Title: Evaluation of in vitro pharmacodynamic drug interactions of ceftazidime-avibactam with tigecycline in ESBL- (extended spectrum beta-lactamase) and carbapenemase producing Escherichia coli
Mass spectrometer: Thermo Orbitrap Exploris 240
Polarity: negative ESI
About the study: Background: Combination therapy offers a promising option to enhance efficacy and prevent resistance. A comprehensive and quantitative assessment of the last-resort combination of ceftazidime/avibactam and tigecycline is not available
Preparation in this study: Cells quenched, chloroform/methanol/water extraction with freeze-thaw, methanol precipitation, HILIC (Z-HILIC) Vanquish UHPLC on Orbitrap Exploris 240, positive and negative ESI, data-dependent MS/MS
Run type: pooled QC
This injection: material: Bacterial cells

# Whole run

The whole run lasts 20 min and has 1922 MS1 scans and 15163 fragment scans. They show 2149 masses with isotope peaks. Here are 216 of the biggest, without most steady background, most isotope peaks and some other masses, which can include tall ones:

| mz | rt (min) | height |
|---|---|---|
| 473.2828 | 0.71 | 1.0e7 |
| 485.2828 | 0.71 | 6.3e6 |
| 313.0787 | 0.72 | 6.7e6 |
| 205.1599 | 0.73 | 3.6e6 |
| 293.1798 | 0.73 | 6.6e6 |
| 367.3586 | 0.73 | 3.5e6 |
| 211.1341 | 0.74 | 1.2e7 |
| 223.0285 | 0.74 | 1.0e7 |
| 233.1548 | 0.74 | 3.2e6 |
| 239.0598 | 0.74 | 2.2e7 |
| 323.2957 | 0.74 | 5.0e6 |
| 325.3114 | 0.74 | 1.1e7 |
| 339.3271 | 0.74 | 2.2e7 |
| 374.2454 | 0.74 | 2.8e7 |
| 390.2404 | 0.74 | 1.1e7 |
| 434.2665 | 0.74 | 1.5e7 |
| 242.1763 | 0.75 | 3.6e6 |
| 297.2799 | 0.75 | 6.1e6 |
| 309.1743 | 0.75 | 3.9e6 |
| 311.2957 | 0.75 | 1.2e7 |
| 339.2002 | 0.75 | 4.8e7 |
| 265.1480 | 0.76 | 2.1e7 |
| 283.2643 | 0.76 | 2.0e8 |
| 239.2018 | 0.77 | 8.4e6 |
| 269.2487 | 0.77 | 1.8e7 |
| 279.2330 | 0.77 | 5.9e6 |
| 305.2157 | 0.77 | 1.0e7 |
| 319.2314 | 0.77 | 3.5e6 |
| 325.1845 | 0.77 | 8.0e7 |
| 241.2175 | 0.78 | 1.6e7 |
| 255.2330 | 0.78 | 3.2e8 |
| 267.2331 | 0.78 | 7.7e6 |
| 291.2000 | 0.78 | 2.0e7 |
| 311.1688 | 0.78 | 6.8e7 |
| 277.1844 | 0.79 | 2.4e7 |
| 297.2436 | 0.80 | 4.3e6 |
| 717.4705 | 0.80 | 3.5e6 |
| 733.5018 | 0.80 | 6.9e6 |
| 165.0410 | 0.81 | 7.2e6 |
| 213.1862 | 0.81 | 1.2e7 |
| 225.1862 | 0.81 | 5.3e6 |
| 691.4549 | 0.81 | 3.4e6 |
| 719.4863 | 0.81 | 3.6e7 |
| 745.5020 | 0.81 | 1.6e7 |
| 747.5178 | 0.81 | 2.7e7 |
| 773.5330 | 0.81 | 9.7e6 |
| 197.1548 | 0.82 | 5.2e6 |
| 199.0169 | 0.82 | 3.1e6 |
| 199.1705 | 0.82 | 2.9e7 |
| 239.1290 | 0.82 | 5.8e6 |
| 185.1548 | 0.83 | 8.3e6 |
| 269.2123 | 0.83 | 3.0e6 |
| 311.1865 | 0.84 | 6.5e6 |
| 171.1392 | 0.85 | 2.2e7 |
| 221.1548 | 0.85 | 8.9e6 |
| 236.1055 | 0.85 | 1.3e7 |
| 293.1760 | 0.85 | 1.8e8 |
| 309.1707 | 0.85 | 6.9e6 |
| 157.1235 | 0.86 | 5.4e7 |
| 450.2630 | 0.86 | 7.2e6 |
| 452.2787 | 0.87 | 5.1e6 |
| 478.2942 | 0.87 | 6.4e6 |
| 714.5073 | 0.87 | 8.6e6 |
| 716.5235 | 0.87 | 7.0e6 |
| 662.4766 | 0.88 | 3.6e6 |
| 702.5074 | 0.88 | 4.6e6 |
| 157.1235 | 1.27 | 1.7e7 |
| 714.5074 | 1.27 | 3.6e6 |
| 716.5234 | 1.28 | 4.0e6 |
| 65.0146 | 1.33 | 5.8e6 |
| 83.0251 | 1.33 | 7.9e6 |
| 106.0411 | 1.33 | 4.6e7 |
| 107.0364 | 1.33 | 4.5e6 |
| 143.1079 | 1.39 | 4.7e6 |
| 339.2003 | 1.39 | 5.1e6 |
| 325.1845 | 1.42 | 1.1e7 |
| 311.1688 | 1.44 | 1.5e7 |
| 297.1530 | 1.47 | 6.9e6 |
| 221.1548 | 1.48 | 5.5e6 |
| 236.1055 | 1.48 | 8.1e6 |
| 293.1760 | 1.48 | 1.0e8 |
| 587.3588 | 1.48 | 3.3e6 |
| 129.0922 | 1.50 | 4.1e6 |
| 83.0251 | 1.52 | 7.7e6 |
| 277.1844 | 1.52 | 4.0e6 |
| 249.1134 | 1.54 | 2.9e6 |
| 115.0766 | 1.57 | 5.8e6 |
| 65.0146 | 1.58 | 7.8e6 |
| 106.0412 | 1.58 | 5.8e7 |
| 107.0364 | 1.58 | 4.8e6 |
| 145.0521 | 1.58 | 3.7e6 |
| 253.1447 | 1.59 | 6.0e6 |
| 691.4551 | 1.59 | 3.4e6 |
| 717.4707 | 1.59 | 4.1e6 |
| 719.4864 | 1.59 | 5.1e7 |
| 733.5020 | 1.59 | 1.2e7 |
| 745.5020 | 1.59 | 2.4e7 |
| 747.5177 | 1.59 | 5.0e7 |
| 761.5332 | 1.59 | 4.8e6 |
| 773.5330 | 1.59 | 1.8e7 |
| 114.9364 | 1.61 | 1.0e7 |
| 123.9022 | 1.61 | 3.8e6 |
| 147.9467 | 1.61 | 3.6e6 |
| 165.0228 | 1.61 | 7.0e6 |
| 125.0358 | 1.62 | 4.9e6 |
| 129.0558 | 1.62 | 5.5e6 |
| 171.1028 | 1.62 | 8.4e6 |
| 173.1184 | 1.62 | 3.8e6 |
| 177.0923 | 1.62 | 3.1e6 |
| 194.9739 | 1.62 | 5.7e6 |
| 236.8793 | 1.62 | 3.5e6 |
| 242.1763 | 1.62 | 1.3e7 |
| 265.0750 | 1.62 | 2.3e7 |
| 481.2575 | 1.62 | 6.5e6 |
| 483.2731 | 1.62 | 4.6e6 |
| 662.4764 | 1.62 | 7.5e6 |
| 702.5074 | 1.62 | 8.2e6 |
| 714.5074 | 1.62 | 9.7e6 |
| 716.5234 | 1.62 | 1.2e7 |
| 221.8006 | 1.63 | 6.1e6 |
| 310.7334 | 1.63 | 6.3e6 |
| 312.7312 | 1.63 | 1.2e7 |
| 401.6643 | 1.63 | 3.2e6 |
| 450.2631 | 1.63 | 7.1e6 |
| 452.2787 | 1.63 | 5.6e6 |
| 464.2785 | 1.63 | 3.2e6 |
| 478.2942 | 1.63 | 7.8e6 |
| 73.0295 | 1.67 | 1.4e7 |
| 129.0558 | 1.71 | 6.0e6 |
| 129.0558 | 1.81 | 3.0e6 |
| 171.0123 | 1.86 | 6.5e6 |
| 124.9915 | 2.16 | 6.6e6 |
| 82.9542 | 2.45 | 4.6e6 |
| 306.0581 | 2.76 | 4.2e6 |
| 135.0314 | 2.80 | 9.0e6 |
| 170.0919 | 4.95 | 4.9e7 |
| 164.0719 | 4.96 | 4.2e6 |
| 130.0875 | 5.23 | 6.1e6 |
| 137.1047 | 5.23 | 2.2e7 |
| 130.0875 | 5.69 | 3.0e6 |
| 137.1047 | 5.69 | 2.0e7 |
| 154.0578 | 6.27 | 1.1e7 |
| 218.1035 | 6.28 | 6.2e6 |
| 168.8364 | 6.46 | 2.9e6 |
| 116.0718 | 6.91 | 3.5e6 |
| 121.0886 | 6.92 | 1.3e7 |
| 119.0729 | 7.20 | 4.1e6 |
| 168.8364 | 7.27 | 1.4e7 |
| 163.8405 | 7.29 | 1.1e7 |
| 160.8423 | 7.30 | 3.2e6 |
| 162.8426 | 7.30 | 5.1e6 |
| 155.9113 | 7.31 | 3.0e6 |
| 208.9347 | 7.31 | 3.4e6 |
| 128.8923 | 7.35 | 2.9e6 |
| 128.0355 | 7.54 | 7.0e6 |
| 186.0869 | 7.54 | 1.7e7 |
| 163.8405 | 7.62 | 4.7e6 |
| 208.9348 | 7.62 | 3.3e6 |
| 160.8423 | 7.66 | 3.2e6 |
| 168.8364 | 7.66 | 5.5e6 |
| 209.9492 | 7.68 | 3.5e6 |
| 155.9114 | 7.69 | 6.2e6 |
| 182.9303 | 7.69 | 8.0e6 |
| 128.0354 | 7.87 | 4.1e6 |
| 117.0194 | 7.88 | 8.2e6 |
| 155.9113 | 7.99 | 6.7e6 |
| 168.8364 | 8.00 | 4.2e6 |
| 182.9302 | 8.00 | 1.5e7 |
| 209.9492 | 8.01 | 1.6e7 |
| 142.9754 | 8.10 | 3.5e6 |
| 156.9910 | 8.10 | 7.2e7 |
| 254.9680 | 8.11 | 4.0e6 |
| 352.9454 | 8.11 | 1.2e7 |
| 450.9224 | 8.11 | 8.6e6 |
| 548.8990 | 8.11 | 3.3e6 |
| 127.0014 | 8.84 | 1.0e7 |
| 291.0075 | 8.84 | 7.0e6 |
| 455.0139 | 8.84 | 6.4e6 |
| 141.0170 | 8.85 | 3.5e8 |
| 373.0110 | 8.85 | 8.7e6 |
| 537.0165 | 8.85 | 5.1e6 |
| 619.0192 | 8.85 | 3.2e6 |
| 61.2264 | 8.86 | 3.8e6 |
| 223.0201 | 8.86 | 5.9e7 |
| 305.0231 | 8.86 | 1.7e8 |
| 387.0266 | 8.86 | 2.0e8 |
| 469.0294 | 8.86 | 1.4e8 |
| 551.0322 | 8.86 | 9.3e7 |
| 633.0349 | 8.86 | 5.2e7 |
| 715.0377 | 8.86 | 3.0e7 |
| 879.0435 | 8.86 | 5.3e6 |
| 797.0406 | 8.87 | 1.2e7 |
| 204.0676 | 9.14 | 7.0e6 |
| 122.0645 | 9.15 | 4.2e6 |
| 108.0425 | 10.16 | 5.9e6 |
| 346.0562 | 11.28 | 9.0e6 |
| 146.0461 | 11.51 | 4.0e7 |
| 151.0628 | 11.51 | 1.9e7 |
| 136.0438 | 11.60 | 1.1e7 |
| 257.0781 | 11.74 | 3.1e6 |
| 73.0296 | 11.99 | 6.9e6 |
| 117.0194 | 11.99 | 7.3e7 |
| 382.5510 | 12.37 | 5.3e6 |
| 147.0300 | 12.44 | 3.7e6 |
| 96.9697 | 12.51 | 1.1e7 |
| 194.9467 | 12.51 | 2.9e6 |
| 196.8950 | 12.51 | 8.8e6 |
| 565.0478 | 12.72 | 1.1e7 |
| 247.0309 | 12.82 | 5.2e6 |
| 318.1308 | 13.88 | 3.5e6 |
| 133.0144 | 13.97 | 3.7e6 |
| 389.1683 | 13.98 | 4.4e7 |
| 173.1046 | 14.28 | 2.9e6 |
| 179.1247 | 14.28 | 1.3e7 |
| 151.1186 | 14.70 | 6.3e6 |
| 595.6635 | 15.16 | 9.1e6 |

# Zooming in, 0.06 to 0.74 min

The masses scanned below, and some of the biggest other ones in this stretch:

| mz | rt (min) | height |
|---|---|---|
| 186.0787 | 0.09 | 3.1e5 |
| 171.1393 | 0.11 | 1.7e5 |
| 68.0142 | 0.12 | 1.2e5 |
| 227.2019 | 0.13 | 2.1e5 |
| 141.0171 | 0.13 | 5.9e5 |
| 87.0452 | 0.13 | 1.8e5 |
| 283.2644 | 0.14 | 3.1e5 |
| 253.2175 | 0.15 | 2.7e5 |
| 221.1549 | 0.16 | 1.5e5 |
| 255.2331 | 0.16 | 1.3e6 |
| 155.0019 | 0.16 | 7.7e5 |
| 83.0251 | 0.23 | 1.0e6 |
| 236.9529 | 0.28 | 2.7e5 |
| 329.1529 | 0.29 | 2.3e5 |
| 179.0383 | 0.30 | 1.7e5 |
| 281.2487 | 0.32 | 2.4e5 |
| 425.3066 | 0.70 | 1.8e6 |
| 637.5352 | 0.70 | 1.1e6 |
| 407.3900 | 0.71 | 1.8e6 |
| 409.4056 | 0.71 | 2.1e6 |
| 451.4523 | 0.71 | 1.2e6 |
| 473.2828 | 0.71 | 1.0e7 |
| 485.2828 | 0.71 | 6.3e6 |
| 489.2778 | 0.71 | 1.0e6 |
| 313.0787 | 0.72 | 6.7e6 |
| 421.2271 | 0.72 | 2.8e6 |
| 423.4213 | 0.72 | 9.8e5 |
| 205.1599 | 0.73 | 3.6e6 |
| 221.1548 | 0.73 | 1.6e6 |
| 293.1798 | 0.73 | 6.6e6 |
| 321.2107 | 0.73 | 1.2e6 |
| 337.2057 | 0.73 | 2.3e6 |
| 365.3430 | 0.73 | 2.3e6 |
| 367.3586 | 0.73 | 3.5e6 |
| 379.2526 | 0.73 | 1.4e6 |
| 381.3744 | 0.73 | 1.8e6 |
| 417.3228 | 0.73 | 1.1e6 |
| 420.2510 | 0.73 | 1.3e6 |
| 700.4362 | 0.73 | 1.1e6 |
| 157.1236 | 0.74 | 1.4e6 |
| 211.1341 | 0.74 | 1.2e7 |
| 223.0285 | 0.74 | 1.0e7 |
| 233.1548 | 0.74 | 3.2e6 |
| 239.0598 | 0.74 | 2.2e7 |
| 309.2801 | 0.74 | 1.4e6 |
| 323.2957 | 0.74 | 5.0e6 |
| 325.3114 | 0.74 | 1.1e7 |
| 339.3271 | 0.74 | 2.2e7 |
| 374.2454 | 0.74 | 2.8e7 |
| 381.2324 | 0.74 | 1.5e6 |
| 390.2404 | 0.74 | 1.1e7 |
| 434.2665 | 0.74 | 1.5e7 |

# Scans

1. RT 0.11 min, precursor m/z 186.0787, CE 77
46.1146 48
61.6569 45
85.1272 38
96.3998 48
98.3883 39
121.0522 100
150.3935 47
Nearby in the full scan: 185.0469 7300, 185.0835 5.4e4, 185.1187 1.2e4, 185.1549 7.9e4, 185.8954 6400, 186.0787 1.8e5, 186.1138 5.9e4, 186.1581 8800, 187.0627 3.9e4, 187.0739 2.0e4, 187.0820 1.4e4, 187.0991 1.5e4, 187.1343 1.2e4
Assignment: Ion formula C9H8N5-; adduct and structure open. A better scan would help confirm this. Much of the strong signal is not assigned to this ion.

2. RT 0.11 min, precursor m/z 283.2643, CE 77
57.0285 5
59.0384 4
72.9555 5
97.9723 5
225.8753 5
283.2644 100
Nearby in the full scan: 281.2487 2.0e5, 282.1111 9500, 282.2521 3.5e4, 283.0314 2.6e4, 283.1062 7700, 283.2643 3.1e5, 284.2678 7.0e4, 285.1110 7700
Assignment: Best ion formula, uncertain: C18H35O2-.

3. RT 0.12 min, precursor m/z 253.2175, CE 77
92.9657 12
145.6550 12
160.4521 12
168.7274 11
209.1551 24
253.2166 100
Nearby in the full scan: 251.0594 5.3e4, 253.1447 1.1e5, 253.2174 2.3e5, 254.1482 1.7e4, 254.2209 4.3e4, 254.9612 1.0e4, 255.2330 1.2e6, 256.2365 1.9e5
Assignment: Ion formula C16H29O2-; adduct and structure open. A better scan would help confirm this.

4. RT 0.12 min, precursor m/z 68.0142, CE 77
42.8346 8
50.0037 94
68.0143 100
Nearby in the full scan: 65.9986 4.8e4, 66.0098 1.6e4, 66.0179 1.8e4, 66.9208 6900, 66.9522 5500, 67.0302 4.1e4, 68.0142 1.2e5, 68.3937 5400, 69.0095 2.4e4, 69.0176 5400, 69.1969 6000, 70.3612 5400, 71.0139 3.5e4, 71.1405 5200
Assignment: Likely formula C3H3NO ([M-H]-, ion C3H2NO-). A better scan would help confirm this. Confidence 0.84.
Assigned peaks: 50.0037 C3N- loss of H2O; 68.0143 precursor

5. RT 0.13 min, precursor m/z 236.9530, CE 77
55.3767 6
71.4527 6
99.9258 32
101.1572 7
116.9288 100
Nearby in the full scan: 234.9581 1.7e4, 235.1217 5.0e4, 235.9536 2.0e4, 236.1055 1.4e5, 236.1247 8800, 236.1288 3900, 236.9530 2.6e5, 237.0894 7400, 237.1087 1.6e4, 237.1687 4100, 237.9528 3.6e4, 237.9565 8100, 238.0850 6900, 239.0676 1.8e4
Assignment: Reads as inorganic or metal-containing ion. A better scan would help confirm this. Confidence 0.78.

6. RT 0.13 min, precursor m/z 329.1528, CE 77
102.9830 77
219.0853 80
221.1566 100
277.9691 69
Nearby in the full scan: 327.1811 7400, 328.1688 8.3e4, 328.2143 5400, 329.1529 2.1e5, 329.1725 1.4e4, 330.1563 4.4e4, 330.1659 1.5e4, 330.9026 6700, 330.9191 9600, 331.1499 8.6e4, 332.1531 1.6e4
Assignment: Ion formula C17H26ClO4-; adduct and structure open. This ion alone may not settle the call. Much of the strong signal is not assigned to this ion.

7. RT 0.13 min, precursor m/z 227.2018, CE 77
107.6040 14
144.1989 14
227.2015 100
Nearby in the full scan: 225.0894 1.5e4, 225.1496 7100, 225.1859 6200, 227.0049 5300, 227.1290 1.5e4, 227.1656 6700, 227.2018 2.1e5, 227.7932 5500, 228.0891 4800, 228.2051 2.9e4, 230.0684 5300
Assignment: Ion formula C14H27O2-; adduct and structure open. A better scan would help confirm this.

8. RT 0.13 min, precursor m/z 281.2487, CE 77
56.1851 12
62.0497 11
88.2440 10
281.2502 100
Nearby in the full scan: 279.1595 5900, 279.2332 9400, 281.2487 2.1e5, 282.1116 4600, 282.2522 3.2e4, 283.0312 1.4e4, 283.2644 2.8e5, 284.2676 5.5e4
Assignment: Ion formula C18H33O2-; adduct and structure open. A better scan would help confirm this.

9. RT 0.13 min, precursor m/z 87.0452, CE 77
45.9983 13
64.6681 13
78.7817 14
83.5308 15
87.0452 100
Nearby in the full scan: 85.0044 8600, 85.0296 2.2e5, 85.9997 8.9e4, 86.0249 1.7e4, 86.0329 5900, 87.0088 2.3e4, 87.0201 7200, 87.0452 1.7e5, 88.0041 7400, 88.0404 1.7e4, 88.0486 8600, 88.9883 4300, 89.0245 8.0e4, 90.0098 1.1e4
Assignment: Best ion formula, uncertain: C4H7O2-. A better scan would help confirm this.

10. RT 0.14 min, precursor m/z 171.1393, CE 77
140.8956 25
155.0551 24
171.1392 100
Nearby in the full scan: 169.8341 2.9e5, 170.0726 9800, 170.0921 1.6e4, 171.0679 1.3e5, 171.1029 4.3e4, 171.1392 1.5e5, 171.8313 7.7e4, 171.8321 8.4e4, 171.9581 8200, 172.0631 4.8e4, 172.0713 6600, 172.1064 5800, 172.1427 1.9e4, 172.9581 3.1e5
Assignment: Ion formula C10H19O2-; adduct and structure open. A better scan would help confirm this. The spectrum may be mixed.

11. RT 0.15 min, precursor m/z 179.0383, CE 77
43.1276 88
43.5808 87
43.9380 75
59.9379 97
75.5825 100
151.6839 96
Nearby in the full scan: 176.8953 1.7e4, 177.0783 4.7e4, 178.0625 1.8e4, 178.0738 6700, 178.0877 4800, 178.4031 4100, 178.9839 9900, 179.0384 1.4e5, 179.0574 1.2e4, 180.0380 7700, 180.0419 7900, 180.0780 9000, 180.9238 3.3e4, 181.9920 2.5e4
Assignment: Best ion formula, uncertain: C6H11O4S-. A better scan would help confirm this. Much of the strong signal is not assigned to this ion.

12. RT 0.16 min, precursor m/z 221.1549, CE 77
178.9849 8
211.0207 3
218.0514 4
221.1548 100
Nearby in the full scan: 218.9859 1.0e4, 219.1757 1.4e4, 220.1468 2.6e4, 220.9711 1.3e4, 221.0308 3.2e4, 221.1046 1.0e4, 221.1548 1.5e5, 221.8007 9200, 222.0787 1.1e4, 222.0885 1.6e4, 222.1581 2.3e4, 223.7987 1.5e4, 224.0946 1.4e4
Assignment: Best ion formula, uncertain: C14H21O2-. Possibly formed in the source.

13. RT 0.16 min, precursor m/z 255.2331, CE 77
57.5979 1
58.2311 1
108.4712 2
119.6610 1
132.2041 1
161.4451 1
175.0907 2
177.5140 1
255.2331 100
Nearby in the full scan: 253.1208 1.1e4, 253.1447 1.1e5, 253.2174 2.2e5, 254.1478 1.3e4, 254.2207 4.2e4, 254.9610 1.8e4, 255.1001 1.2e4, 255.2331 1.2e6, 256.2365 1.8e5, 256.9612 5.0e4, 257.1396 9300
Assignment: Ion formula C16H31O2-; adduct and structure open. A better scan would help confirm this.

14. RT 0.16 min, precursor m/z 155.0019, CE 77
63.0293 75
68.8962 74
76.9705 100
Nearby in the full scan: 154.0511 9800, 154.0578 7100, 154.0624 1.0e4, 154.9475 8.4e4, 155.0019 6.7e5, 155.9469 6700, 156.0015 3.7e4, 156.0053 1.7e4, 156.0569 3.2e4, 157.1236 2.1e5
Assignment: Best ion formula, uncertain: C3H7O5S-.

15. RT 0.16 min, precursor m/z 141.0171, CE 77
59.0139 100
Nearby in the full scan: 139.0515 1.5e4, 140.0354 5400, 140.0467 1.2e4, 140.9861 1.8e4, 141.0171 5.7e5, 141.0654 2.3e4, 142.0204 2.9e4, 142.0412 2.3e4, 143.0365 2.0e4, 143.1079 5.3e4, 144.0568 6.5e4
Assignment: Best ion formula, uncertain: C4H6NaO4-. This ion alone may not settle the call. Confidence 0.83.
Assigned peaks: 59.0139 C2H3O2- loss of C2H3NaO2

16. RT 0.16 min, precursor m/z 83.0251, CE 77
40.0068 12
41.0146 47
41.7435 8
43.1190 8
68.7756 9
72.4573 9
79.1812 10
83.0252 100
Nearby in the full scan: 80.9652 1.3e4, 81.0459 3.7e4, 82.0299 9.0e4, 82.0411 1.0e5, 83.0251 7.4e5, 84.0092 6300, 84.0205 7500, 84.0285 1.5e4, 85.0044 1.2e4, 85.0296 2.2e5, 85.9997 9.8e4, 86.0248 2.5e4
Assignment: Likely formula C3H4N2O ([M-H]-, ion C3H3N2O-). Confidence 0.98.
Structure candidates for C3H4N2O [M-H]-, most likely first: N-cyanoacetamide, CC(=O)NC#N, p=0.45; none of these, p=0.55

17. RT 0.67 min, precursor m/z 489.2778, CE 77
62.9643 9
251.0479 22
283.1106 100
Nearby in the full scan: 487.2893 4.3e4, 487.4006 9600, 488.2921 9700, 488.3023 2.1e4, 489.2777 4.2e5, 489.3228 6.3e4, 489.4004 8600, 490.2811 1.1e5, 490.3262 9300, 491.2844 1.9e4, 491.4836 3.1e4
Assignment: Likely formula C28H43O5P ([M-H]-, ion C28H42O5P-). Confidence 0.85. Class: Organic phosphoric acids and derivatives.
Assigned peaks: 251.0479 C12H12O4P-; 283.1106 C14H20O4P-

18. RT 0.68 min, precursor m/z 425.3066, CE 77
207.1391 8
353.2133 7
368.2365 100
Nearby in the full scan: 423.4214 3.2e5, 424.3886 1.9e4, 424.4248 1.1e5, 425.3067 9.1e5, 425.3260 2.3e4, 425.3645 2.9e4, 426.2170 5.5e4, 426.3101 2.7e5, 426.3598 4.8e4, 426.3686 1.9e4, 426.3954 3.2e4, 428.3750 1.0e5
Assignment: Likely formula C28H42O3 ([M-H]-, ion C28H41O3-). Confidence 0.81.
Assigned peaks: 207.1391 C13H19O2-; 353.2133 C23H29O3- loss of C5H12; 368.2365 C24H32O3-•
Structure candidates for C28H42O3 [M-H]-, most likely first: CC(C)(C)c1cc(O)cc(C(C)(C)C)c1Oc1c(C(C)(C)C)cc(O)cc1C(C)(C)C, p=0.11; CC(C)(C)c1cc(Oc2cc(C(C)(C)C)c(O)c(C(C)(C)C)c2)cc(C(C)(C)C)c1O, p=0.08; CC(C)(C)c1cc(Oc2cc(C(C)(C)C)c(O)cc2C(C)(C)C)c(C(C)(C)C)cc1O, p=0.04; 3,5-dibutyl-4-(2,6-dibutyl-4-hydroxyphenoxy)phenol, CCCCc1cc(O)cc(CCCC)c1Oc1c(CCCC)cc(O)cc1CCCC, p=0.04; none of these, p=0.73

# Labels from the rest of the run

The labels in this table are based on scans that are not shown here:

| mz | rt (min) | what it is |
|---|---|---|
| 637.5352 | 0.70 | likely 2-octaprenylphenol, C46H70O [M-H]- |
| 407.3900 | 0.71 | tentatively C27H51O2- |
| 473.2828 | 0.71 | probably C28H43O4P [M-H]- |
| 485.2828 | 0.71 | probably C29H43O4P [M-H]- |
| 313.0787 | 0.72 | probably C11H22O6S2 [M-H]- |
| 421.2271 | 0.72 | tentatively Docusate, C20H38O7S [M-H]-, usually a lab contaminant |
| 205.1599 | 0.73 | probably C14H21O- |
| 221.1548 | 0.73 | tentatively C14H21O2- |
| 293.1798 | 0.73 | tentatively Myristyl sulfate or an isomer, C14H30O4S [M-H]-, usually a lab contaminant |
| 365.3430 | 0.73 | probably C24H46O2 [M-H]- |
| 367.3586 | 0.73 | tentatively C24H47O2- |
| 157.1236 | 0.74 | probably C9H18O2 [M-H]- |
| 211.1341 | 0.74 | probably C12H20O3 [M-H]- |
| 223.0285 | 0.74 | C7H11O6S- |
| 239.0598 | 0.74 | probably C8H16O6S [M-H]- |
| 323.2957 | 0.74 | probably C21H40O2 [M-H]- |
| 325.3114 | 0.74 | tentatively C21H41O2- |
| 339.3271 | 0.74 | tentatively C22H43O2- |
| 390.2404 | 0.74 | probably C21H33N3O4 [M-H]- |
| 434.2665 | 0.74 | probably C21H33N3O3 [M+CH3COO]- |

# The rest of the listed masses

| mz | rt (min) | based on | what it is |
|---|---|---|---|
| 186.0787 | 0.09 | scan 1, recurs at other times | probably C9H8N5- (the spectrum may be mixed) (perhaps background, or a peak's tail) |
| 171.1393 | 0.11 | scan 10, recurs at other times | probably C10H19O2- (the spectrum may be mixed) (perhaps background, or a peak's tail) |
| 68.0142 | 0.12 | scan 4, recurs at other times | probably C3H3NO [M-H]- (perhaps background, or a peak's tail) |
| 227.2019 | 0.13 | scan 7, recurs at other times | probably C14H27O2- (perhaps background, or a peak's tail) |
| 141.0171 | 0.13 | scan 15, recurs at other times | tentatively C4H6NaO4- (perhaps background, or a peak's tail) |
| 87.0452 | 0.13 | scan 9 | tentatively C4H7O2- |
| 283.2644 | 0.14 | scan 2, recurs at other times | tentatively C18H35O2- (perhaps background, or a peak's tail) |
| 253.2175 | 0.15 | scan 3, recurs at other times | probably C16H29O2- (perhaps background, or a peak's tail) |
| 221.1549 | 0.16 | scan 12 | tentatively C14H21O2- |
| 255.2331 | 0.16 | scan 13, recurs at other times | probably C16H31O2- (perhaps background, or a peak's tail) |
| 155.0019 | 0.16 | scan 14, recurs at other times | tentatively C3H7O5S- (perhaps background, or a peak's tail) |
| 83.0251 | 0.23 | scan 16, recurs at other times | probably C3H4N2O [M-H]- (perhaps background, or a peak's tail) |
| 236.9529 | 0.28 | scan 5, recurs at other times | probably an inorganic or metal-containing ion (perhaps background, or a peak's tail) |
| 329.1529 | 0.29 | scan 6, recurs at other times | probably C17H26ClO4- (the spectrum may be mixed) (perhaps background, or a peak's tail) |
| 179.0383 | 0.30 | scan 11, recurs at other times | tentatively C6H11O4S- (the spectrum may be mixed) (perhaps background, or a peak's tail) |
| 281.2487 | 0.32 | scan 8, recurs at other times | probably C18H33O2- (perhaps background, or a peak's tail) |
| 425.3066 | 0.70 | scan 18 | probably C28H42O3 [M-H]- |
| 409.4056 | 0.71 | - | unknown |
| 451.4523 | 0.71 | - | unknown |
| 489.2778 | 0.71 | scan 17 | probably C28H43O5P [M-H]- |
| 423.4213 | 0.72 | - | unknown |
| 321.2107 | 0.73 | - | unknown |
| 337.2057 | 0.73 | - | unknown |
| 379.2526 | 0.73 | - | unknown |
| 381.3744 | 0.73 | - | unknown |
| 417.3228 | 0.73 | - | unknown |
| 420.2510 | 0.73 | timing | probably [M+HCOO]- of the molecule that gives 434.2665 (C21H33N3O3) |
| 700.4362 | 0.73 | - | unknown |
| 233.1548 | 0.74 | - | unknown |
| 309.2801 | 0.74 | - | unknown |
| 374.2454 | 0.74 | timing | probably [M-H]- of the molecule that gives 434.2665 (C21H33N3O3) |
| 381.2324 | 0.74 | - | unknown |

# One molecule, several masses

- At 0.74 min, 3 masses probably come from one molecule, C21H33N3O3: 434.2665 [M+CH3COO]-, 374.2454 [M-H]- and 420.2510 [M+HCOO]-.